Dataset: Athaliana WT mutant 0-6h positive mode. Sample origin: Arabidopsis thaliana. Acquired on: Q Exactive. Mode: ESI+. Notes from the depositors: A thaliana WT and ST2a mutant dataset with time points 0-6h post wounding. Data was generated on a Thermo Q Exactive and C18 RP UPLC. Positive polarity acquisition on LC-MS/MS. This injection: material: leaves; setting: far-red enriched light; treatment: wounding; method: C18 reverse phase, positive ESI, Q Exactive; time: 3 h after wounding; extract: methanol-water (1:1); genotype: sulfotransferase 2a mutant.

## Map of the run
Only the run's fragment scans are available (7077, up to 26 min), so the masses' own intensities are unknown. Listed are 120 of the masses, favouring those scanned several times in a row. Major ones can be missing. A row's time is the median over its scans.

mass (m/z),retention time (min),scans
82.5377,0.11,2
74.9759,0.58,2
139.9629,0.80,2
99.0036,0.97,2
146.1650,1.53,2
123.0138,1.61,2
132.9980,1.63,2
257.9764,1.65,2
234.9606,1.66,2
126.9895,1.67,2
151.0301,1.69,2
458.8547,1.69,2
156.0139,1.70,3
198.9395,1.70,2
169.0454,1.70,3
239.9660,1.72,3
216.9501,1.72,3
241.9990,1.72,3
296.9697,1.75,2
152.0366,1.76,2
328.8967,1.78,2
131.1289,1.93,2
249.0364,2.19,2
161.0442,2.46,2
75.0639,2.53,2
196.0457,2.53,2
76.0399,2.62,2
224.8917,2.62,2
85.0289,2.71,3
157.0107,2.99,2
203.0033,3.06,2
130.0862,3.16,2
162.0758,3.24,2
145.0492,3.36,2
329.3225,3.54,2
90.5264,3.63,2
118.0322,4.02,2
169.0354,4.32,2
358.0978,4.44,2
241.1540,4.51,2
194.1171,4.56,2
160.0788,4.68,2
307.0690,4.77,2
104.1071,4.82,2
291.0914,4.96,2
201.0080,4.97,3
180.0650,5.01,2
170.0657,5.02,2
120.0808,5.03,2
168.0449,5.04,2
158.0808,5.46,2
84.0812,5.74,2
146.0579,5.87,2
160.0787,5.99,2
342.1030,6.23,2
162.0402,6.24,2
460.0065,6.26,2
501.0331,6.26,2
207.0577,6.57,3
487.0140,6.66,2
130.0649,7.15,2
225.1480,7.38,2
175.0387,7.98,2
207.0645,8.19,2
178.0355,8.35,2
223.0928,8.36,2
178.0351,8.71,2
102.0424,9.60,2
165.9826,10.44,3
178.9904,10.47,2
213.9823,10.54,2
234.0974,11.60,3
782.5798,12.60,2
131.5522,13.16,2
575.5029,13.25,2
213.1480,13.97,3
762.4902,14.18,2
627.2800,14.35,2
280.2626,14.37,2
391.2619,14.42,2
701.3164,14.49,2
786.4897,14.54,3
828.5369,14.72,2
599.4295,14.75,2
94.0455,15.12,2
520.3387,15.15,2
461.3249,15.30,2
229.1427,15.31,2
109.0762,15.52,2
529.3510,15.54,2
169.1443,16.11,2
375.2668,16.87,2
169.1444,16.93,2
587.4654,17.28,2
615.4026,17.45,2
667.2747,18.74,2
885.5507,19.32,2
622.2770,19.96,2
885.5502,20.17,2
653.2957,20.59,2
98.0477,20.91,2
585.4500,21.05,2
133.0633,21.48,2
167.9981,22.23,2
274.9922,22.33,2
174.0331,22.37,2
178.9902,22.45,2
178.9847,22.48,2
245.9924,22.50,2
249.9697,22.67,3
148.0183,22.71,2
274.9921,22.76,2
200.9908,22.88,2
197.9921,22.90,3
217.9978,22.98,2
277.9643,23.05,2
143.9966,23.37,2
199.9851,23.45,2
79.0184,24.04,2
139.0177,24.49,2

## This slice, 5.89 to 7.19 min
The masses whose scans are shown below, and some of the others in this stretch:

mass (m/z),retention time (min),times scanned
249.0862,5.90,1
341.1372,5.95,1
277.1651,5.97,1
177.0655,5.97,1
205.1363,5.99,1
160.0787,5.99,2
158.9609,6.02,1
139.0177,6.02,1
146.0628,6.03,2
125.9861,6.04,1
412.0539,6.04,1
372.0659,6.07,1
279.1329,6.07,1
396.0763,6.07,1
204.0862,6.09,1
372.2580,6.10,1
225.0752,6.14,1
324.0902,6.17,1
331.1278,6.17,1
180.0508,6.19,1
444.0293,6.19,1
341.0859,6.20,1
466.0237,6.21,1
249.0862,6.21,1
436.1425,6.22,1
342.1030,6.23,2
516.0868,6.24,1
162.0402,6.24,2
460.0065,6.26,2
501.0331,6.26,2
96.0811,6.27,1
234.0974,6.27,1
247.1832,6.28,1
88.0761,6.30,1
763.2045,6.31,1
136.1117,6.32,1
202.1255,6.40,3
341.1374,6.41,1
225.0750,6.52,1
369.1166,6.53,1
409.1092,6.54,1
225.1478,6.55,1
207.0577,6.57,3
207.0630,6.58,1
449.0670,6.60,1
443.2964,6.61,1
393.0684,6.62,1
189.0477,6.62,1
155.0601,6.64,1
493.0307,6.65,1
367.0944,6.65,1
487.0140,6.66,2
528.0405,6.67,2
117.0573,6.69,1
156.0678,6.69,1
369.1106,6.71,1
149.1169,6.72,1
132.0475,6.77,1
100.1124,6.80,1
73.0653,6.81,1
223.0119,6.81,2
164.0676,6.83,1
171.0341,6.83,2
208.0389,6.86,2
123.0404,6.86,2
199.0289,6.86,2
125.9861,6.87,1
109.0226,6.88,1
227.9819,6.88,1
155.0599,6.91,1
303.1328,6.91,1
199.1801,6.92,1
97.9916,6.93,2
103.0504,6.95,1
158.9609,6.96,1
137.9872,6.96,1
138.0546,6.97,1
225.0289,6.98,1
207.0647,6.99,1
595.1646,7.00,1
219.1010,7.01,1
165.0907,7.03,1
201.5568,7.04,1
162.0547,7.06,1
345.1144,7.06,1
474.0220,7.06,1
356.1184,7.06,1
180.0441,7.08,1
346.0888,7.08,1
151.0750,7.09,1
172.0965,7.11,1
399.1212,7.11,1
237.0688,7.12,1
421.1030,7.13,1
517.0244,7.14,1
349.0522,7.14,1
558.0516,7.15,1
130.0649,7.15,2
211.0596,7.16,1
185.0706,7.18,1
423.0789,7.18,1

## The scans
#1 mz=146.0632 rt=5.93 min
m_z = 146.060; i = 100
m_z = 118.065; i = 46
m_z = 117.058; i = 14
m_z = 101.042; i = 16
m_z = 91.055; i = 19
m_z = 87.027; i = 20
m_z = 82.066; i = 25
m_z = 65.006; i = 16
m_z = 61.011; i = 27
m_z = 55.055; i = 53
Precursor loses CH3NO to 101.042. Fragments with one fitting formula: 82.066 C5H8N+, 55.055 C4H7+.

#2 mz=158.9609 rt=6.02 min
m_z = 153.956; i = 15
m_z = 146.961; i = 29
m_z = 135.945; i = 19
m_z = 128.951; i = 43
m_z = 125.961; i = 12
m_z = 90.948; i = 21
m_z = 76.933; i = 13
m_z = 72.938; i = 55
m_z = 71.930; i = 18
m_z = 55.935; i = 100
Reads as inorganic or metal-containing ion. Estimated probability 0.80.

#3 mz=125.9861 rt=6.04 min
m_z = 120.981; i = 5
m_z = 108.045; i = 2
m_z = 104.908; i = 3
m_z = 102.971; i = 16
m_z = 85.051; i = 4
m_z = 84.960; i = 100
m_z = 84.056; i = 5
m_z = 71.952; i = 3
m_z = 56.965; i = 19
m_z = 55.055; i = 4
Likely calcium adduct ion: CaC3H4NO2+. Estimated probability 0.65.

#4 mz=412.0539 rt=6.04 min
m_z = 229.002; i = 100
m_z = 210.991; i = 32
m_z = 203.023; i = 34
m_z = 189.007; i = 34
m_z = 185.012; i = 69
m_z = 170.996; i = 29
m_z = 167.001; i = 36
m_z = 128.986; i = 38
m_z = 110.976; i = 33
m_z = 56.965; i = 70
Likely calcium adduct ion: CaC15H18NO10+. Estimated probability 0.75.

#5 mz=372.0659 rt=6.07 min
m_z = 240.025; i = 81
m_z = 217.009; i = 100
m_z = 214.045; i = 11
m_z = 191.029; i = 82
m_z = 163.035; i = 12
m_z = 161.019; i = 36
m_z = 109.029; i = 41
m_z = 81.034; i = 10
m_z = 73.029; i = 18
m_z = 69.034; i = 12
Precursor loses C5H8O4 to 240.025. Ranked ion formulas (unconfirmed): C15H19NO6PS+, score 0.79. The first would be C15H18NO6PS as [M+H]+. Assuming C15H19NO6PS+: fragment formulas: 217.009 C8H10O3PS+, 109.029 C6H5O2+, 81.034 C5H5O+, 73.029 C3H5O2+, 69.034 C4H5O+.

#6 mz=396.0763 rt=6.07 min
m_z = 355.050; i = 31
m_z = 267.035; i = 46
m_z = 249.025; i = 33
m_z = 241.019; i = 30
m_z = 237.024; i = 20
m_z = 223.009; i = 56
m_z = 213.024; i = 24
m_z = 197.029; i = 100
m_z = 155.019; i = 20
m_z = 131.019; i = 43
Precursor loses C5H7NO3 to 267.035.

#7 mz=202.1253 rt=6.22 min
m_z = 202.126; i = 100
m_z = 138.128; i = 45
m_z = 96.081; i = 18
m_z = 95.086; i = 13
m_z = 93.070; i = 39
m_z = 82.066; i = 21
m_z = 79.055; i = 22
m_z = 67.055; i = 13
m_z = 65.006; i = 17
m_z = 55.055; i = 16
Level 3: C10H19NOS | [M+H]+ | 9-methanesulfinylnonanenitrile or isomer | CS(=O)CCCCCCCCC#N. Compound class: Organosulfur compounds / Sulfoxides.
Annotated peaks: 79.055 C6H7+; 82.066 C5H8N+; 93.070 C7H9+; 95.086 C7H11+; 96.081 C6H10N+; 138.128 C9H16N+ (loss of CH4OS); 202.126 C10H20NOS+ precursor

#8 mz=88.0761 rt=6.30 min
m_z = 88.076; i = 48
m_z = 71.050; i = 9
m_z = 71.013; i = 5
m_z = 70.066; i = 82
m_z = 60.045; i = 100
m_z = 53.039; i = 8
Ion C4H10NO+, likely [M+H]+ of C4H9NO; structure open. Estimated probability 0.91.
Ranked candidates for C4H9NO [M+H]+: N-ethylacetamide, CCNC(C)=O: 0.41; 3-methylazetidin-2-ol, CC1CNC1O: 0.06; 1-methylazetidin-2-ol, CN1CCC1O: 0.06; 2-methylazetidin-2-ol, CC1(O)CCN1: 0.04; other: 0.43
Annotated peaks: 53.039 C4H5+ (loss of H2O + NH3); 60.045 C2H6NO+ (loss of C2H4); 70.066 C4H8N+ (loss of H2O); 71.050 C4H7O+ (loss of NH3); 88.076 C4H10NO+ precursor

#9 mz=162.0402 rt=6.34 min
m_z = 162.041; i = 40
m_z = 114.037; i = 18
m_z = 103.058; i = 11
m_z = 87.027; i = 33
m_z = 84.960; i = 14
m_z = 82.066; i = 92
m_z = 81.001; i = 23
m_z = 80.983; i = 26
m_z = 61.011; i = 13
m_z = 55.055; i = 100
Ion C6H12NS2+, likely [M+H]+ of C6H11NS2; structure open. Estimated probability 0.96. Likely class: Organic disulfides.
Ranked candidates for C6H11NS2 [M+H]+: 5-(methyldisulfanyl)pentanenitrile, CSSCCCCC#N: 0.22; 4-(Methylthio)butyl thiocyanate, CSCCCCSC#N: 0.03; other: 0.75
Annotated peaks: 55.055 C4H7+; 61.011 C2H5S+; 80.983 CH5S2+ (loss of C5H7N); 82.066 C5H8N+ (loss of CH4S2); 87.027 C4H7S+ (loss of C2H5NS); 103.058 C5H11S+ (loss of CHNS); 114.037 C5H8NS+ (loss of CH4S); 162.041 C6H12NS2+ precursor

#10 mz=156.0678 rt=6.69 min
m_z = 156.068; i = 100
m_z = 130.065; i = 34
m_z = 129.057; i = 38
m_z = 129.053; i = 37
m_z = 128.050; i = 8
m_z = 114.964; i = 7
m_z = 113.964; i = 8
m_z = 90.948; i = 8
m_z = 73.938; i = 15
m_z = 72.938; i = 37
Precursor loses HCN to 129.057. Fragments with one fitting formula: 128.050 C9H6N+.

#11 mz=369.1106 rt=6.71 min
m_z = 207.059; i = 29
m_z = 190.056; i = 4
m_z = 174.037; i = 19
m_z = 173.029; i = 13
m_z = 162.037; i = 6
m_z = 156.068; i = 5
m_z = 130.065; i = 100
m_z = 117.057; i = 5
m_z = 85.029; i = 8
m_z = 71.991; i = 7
[M+H]+ of C16H20N2O6S, probably 3-Indolylmethyldesulfoglucosinolate, OCC1OC(SC(Cc2c[nH]c3ccccc23)=NO)C(O)C(O)C1O. Estimated probability 0.72.
Ranked candidates for C16H20N2O6S [M+H]+: 3-Indolylmethyldesulfoglucosinolate, OCC1OC(SC(Cc2c[nH]c3ccccc23)=NO)C(O)C(O)C1O: 0.72; other: 0.28
Annotated peaks: 71.991 C2H2NS+; 85.029 C4H5O2+; 130.065 C9H8N+ indolylmethyl (quinolinium); 162.037 C9H8NS+; 173.029 C10H7NS+•; 174.037 C10H8NS+; 207.059 C10H11N2OS+ from *SC(Cc1c[nH]c2ccccc12)=NO

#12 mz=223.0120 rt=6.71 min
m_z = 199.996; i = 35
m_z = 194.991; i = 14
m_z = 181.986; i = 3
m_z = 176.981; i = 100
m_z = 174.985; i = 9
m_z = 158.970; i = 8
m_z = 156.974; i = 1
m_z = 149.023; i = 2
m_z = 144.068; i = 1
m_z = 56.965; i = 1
Reads as metal adduct ion. Estimated probability 0.66.

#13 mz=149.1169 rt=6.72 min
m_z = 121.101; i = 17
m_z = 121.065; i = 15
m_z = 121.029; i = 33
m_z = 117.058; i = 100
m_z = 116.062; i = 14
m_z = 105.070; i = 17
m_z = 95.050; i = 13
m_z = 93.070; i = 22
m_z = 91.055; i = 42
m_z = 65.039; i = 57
Ion formula probably C7H17O3+.

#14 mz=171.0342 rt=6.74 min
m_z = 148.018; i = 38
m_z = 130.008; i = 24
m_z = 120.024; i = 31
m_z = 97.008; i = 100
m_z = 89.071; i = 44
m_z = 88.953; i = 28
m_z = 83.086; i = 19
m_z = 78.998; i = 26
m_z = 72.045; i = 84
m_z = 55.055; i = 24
Fragments with one fitting formula: 55.055 C4H7+.

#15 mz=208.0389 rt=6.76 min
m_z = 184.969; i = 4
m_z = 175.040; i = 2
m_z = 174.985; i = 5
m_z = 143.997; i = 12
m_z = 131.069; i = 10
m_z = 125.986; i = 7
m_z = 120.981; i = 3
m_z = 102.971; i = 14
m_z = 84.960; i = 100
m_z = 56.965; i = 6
Likely calcium adduct ion: CaC7H10N3O2+. Estimated probability 0.60.

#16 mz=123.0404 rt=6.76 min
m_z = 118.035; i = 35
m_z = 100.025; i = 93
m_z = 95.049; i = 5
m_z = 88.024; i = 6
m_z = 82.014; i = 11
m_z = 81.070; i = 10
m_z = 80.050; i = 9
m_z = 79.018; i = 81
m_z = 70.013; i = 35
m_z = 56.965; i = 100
No confident match or formula.

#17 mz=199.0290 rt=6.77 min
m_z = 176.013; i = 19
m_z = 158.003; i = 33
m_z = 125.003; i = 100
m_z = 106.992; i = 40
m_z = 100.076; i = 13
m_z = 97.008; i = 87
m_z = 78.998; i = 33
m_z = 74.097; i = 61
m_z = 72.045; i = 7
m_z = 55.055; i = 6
Fragments with one fitting formula: 72.045 C3H6NO+, 55.055 C4H7+.

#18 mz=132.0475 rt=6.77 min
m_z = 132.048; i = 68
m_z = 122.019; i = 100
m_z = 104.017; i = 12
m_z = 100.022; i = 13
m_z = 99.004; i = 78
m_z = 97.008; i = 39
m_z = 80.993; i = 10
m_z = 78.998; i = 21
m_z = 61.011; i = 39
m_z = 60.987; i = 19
Ion formula probably C5H10NOS+. Much of the strong signal is not assigned to this ion.

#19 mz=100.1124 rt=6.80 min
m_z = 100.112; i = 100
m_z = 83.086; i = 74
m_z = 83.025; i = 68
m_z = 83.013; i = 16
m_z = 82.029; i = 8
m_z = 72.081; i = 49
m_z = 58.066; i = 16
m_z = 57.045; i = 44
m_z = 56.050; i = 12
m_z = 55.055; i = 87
Ion C6H14N+, likely [M+H]+ of C6H13N; structure open. Estimated probability 0.87. Likely class: Organonitrogen compounds.
Ranked candidates for C6H13N [M+H]+: Cyclohexylamine, NC1CCCCC1: 0.39; other: 0.61
Annotated peaks: 55.055 C4H7+ (loss of C2H7N); 56.050 C3H6N+ (loss of C3H8); 58.066 C3H8N+ (loss of C3H6); 72.081 C4H10N+ (loss of C2H4); 83.086 C6H11+ (loss of NH3); 100.112 C6H14N+ precursor

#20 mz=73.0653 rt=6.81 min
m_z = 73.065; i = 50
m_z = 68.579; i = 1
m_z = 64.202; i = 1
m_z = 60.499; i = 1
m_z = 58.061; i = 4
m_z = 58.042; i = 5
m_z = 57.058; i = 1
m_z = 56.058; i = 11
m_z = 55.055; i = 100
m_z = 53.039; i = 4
Ion formula probably C4H9O+. Estimated probability 0.83.
Ranked candidates for C4H8O [M+H]+: 2-methylpropanal, CC(C)C=O: 0.18; Butanone, CCC(C)=O: 0.14; Butanal, CCCC=O: 0.06; other: 0.62
Annotated peaks: 55.055 C4H7+ (loss of H2O); 73.065 C4H9O+ precursor

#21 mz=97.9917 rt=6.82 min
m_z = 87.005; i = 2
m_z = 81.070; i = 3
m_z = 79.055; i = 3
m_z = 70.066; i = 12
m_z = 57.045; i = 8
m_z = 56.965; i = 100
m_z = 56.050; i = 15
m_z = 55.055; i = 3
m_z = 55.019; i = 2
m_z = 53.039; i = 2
Not annotated.

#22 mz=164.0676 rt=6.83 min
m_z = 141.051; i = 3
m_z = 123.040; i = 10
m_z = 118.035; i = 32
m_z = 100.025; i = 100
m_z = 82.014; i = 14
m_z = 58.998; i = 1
Likely magnesium adduct ion: MgC6H10N3O+. Estimated probability 0.56.

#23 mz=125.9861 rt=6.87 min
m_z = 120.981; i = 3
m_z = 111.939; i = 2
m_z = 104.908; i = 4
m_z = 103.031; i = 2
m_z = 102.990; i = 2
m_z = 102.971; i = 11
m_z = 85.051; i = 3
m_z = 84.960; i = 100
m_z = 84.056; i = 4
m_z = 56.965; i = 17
Likely calcium adduct ion: CaC3H4NO2+. Estimated probability 0.65.

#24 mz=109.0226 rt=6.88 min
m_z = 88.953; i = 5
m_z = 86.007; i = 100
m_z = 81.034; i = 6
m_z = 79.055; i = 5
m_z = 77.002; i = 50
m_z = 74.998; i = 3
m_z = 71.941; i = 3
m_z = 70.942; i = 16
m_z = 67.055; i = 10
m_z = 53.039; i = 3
No confident match or formula.

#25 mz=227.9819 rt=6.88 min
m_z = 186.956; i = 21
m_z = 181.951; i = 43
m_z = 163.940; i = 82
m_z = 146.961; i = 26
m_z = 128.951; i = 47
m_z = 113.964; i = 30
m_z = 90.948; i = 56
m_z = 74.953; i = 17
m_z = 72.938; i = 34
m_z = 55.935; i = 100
Reads as inorganic or metal-containing ion. Estimated probability 0.80.

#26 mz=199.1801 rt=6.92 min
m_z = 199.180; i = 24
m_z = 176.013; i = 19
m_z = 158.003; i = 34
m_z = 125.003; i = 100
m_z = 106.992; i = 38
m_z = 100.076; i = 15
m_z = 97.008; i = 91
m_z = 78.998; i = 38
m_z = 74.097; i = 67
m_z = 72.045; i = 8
Ion C11H23N2O+, likely [M+H]+ of C11H22N2O; structure open. Much of the strong signal is not assigned to this ion.

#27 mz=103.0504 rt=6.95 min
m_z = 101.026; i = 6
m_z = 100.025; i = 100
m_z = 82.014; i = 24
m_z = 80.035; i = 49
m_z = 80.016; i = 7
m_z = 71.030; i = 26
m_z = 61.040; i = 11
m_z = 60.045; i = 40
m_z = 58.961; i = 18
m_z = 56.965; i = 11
Precursor loses C2H2O to 61.040, HNCO to 60.045. Fragments with one fitting formula: 60.045 C2H6NO+.

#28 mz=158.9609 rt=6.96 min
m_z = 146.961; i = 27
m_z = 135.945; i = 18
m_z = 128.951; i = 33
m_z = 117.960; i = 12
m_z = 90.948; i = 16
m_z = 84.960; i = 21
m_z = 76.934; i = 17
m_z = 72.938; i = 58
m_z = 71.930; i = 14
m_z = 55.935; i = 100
Reads as inorganic or metal-containing ion. Estimated probability 0.80.

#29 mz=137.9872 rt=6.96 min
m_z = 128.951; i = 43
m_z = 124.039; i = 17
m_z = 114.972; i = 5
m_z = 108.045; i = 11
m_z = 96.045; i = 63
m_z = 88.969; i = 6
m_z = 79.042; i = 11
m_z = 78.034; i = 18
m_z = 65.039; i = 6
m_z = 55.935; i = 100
Reads as inorganic or metal-containing ion. Estimated probability 0.80.

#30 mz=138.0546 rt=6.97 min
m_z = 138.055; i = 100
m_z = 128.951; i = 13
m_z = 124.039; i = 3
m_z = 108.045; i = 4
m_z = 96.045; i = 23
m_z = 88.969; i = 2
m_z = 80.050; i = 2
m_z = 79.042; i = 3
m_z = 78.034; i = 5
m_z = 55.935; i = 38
The ion is C7H8NO2+.

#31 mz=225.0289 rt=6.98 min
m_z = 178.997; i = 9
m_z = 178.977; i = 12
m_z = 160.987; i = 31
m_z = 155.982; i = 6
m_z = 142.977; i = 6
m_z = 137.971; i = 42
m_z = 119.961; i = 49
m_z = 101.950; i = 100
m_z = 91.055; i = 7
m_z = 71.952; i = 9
Reads as inorganic or metal-containing ion. Estimated probability 0.80.

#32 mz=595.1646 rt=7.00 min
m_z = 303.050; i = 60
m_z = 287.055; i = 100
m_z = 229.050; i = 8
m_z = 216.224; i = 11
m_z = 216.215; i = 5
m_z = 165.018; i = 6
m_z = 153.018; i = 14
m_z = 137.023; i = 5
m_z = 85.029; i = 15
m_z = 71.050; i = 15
The ion is C27H31O15+.

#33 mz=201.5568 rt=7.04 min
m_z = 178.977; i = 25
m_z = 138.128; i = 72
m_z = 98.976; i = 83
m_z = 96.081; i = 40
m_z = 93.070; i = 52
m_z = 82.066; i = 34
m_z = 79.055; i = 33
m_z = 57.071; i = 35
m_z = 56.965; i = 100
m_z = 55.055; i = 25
No confident match or formula.

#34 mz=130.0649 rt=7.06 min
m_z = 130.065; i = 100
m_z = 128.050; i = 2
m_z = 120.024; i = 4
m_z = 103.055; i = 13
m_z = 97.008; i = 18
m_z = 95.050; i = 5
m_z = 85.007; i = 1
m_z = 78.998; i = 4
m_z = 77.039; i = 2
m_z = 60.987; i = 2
The ion is C9H8N+.

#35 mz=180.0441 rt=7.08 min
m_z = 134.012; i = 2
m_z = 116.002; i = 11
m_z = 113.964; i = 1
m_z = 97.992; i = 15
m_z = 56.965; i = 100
Likely calcium adduct ion: CaC6H10N3O+. Estimated probability 0.90.

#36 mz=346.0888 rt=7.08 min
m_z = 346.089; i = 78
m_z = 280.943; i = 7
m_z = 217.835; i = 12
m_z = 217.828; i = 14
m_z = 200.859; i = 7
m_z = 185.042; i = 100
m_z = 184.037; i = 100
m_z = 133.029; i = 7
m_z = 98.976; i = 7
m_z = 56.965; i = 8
Ion C15H17NNaO7+, likely [M+Na]+ of C15H17NO7; structure open. Estimated probability 0.87.
Annotated peaks: 133.029 C8H5O2+; 184.037 C9H7NNaO2+; 185.042 C6H10NaO5+; 346.089 C15H17NNaO7+ precursor

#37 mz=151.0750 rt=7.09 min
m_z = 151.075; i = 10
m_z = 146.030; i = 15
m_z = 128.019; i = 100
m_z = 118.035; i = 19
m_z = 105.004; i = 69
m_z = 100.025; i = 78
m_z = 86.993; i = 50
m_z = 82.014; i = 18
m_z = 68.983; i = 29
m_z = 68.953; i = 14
Ion formula probably C9H11O2+. Much of the strong signal is not assigned to this ion.

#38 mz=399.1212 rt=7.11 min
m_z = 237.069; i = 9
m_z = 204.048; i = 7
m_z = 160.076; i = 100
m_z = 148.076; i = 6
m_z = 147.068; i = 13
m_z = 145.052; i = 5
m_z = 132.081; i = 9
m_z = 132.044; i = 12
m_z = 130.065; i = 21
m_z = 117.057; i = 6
Tentatively COc1cccc2[nH]cc(CC(=NO)SC3OC(CO)C(O)C(O)C3O)c12 or a related isomer (C17H22N2O7S, [M+H]+). Estimated probability 0.51.
Ranked candidates for C17H22N2O7S [M+H]+: COc1cccc2[nH]cc(CC(=NO)SC3OC(CO)C(O)C(O)C3O)c12: 0.29; other: 0.71
Annotated peaks: 130.065 C9H8N+; 132.044 C8H6NO+; 132.081 C9H10N+; 147.068 C9H9NO+•; 148.076 C9H10NO+; 160.076 C10H10NO+; 204.048 C11H10NOS+

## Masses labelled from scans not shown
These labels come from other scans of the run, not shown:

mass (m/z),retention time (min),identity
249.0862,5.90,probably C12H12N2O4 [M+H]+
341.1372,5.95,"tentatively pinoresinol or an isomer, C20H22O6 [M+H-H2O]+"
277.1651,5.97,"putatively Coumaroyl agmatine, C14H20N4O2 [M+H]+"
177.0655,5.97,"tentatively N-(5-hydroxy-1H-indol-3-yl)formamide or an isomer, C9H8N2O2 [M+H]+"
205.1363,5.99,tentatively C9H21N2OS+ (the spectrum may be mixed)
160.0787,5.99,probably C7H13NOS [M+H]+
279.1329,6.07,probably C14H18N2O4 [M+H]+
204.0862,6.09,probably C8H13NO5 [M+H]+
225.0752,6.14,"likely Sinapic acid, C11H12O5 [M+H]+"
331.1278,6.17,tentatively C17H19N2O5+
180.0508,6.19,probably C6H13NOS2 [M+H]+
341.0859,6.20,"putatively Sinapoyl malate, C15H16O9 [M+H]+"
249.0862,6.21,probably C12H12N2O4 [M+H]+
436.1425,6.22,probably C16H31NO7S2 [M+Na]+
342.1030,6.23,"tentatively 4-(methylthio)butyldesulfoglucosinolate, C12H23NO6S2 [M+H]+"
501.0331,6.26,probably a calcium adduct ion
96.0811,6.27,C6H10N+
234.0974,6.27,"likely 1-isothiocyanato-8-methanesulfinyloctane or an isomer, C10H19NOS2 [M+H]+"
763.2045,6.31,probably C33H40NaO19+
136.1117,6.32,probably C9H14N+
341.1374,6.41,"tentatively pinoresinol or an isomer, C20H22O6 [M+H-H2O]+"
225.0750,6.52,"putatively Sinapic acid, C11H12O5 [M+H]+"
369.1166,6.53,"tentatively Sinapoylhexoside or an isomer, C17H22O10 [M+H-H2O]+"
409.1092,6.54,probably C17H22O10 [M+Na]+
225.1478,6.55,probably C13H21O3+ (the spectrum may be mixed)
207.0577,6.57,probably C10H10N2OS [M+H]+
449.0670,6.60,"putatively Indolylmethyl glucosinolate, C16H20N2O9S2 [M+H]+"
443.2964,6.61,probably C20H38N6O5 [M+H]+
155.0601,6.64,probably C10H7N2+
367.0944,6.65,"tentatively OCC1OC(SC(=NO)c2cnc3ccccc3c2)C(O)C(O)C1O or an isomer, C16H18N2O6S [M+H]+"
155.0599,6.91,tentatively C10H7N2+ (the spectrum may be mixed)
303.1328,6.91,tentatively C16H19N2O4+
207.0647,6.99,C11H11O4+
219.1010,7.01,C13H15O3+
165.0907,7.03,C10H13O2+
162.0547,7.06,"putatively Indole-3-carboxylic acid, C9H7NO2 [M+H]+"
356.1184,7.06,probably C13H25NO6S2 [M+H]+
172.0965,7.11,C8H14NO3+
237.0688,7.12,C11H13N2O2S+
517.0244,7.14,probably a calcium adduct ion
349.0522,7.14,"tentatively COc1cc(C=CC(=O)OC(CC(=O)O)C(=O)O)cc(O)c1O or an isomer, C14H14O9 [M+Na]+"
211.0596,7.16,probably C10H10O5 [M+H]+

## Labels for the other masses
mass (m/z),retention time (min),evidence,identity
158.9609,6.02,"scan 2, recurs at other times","probably an inorganic or metal-containing ion (perhaps background, or a peak's tail)"
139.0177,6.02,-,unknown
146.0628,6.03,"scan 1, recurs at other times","unknown (perhaps background, or a peak's tail)"
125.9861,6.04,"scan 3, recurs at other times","probably a calcium adduct ion (perhaps background, or a peak's tail)"
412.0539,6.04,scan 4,probably a calcium adduct ion
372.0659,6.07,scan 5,unknown
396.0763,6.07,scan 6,unknown
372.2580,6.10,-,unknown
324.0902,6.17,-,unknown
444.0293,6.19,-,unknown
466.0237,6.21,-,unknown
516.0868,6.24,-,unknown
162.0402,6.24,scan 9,probably C6H11NS2 [M+H]+
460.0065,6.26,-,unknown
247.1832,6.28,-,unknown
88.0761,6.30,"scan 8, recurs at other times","probably C4H9NO [M+H]+ (perhaps background, or a peak's tail)"
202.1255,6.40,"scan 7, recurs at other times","tentatively 9-methanesulfinylnonanenitrile or an isomer, C10H19NOS [M+H]+ (perhaps background, or a peak's tail)"
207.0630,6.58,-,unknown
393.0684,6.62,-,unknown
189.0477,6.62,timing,probably [M+H-H2O]+ of the molecule that gives 207.0577 (C10H10N2OS)
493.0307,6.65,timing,probably [M+2Na-H]+ of the molecule that gives 449.0670 (putatively Indolylmethyl glucosinolate)
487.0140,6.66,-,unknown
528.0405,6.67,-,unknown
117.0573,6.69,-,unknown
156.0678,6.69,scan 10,unknown
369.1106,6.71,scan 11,"likely 3-Indolylmethyldesulfoglucosinolate, C16H20N2O6S [M+H]+"
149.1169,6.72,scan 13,tentatively C7H17O3+
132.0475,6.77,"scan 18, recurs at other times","tentatively C5H10NOS+ (the spectrum may be mixed) (perhaps background, or a peak's tail)"
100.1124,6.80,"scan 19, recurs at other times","probably C6H13N [M+H]+ (perhaps background, or a peak's tail)"
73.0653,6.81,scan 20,tentatively C4H9O+
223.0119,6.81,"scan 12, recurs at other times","probably a metal adduct ion (perhaps background, or a peak's tail)"
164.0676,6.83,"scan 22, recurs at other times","probably a magnesium adduct ion (perhaps background, or a peak's tail)"
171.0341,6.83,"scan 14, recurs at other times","unknown (perhaps background, or a peak's tail)"
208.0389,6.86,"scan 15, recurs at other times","probably a calcium adduct ion (perhaps background, or a peak's tail)"
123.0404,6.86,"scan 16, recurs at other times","unknown (perhaps background, or a peak's tail)"
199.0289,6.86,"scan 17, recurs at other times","unknown (perhaps background, or a peak's tail)"
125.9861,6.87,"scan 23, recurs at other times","probably a calcium adduct ion (perhaps background, or a peak's tail)"
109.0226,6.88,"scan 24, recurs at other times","unknown (perhaps background, or a peak's tail)"
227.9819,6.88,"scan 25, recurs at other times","probably an inorganic or metal-containing ion (perhaps background, or a peak's tail)"
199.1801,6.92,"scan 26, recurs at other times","probably C11H22N2O [M+H]+ (the spectrum may be mixed) (perhaps background, or a peak's tail)"
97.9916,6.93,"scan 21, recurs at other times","unknown (perhaps background, or a peak's tail)"
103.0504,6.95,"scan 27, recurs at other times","unknown (perhaps background, or a peak's tail)"
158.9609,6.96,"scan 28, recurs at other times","probably an inorganic or metal-containing ion (perhaps background, or a peak's tail)"
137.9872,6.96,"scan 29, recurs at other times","probably an inorganic or metal-containing ion (perhaps background, or a peak's tail)"
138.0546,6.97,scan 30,probably C7H8NO2+
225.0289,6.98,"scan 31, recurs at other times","probably an inorganic or metal-containing ion (perhaps background, or a peak's tail)"
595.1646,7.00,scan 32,probably C27H31O15+
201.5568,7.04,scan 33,unknown
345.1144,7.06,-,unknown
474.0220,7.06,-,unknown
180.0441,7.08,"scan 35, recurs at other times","probably a calcium adduct ion (perhaps background, or a peak's tail)"
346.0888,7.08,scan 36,probably C15H17NO7 [M+Na]+
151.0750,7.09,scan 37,tentatively C9H11O2+ (the spectrum may be mixed)
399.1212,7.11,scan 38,"tentatively COc1cccc2[nH]cc(CC(=NO)SC3OC(CO)C(O)C(O)C3O)c12 or an isomer, C17H22N2O7S [M+H]+"
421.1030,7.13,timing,probably [M+Na]+ of the molecule that gives 399.1212 (C17H22N2O7S)
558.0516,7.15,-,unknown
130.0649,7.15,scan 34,probably C9H8N+
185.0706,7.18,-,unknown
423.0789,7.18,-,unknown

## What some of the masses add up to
- At 6.57 min, 2 masses probably come from one molecule, C10H10N2OS: 207.0577 [M+H]+ and 189.0477 [M+H-H2O]+.
- At 6.60 min, 2 masses probably come from one molecule, putatively Indolylmethyl glucosinolate (C16H20N2O9S2): 449.0670 [M+H]+ and 493.0307 [M+2Na-H]+.
- At 7.11 min, 2 masses probably come from one molecule, tentatively COc1cccc2[nH]cc(CC(=NO)SC3OC(CO)C(O)C(O)C3O)c12 or an isomer (C17H22N2O7S): 399.1212 [M+H]+ and 421.1030 [M+Na]+.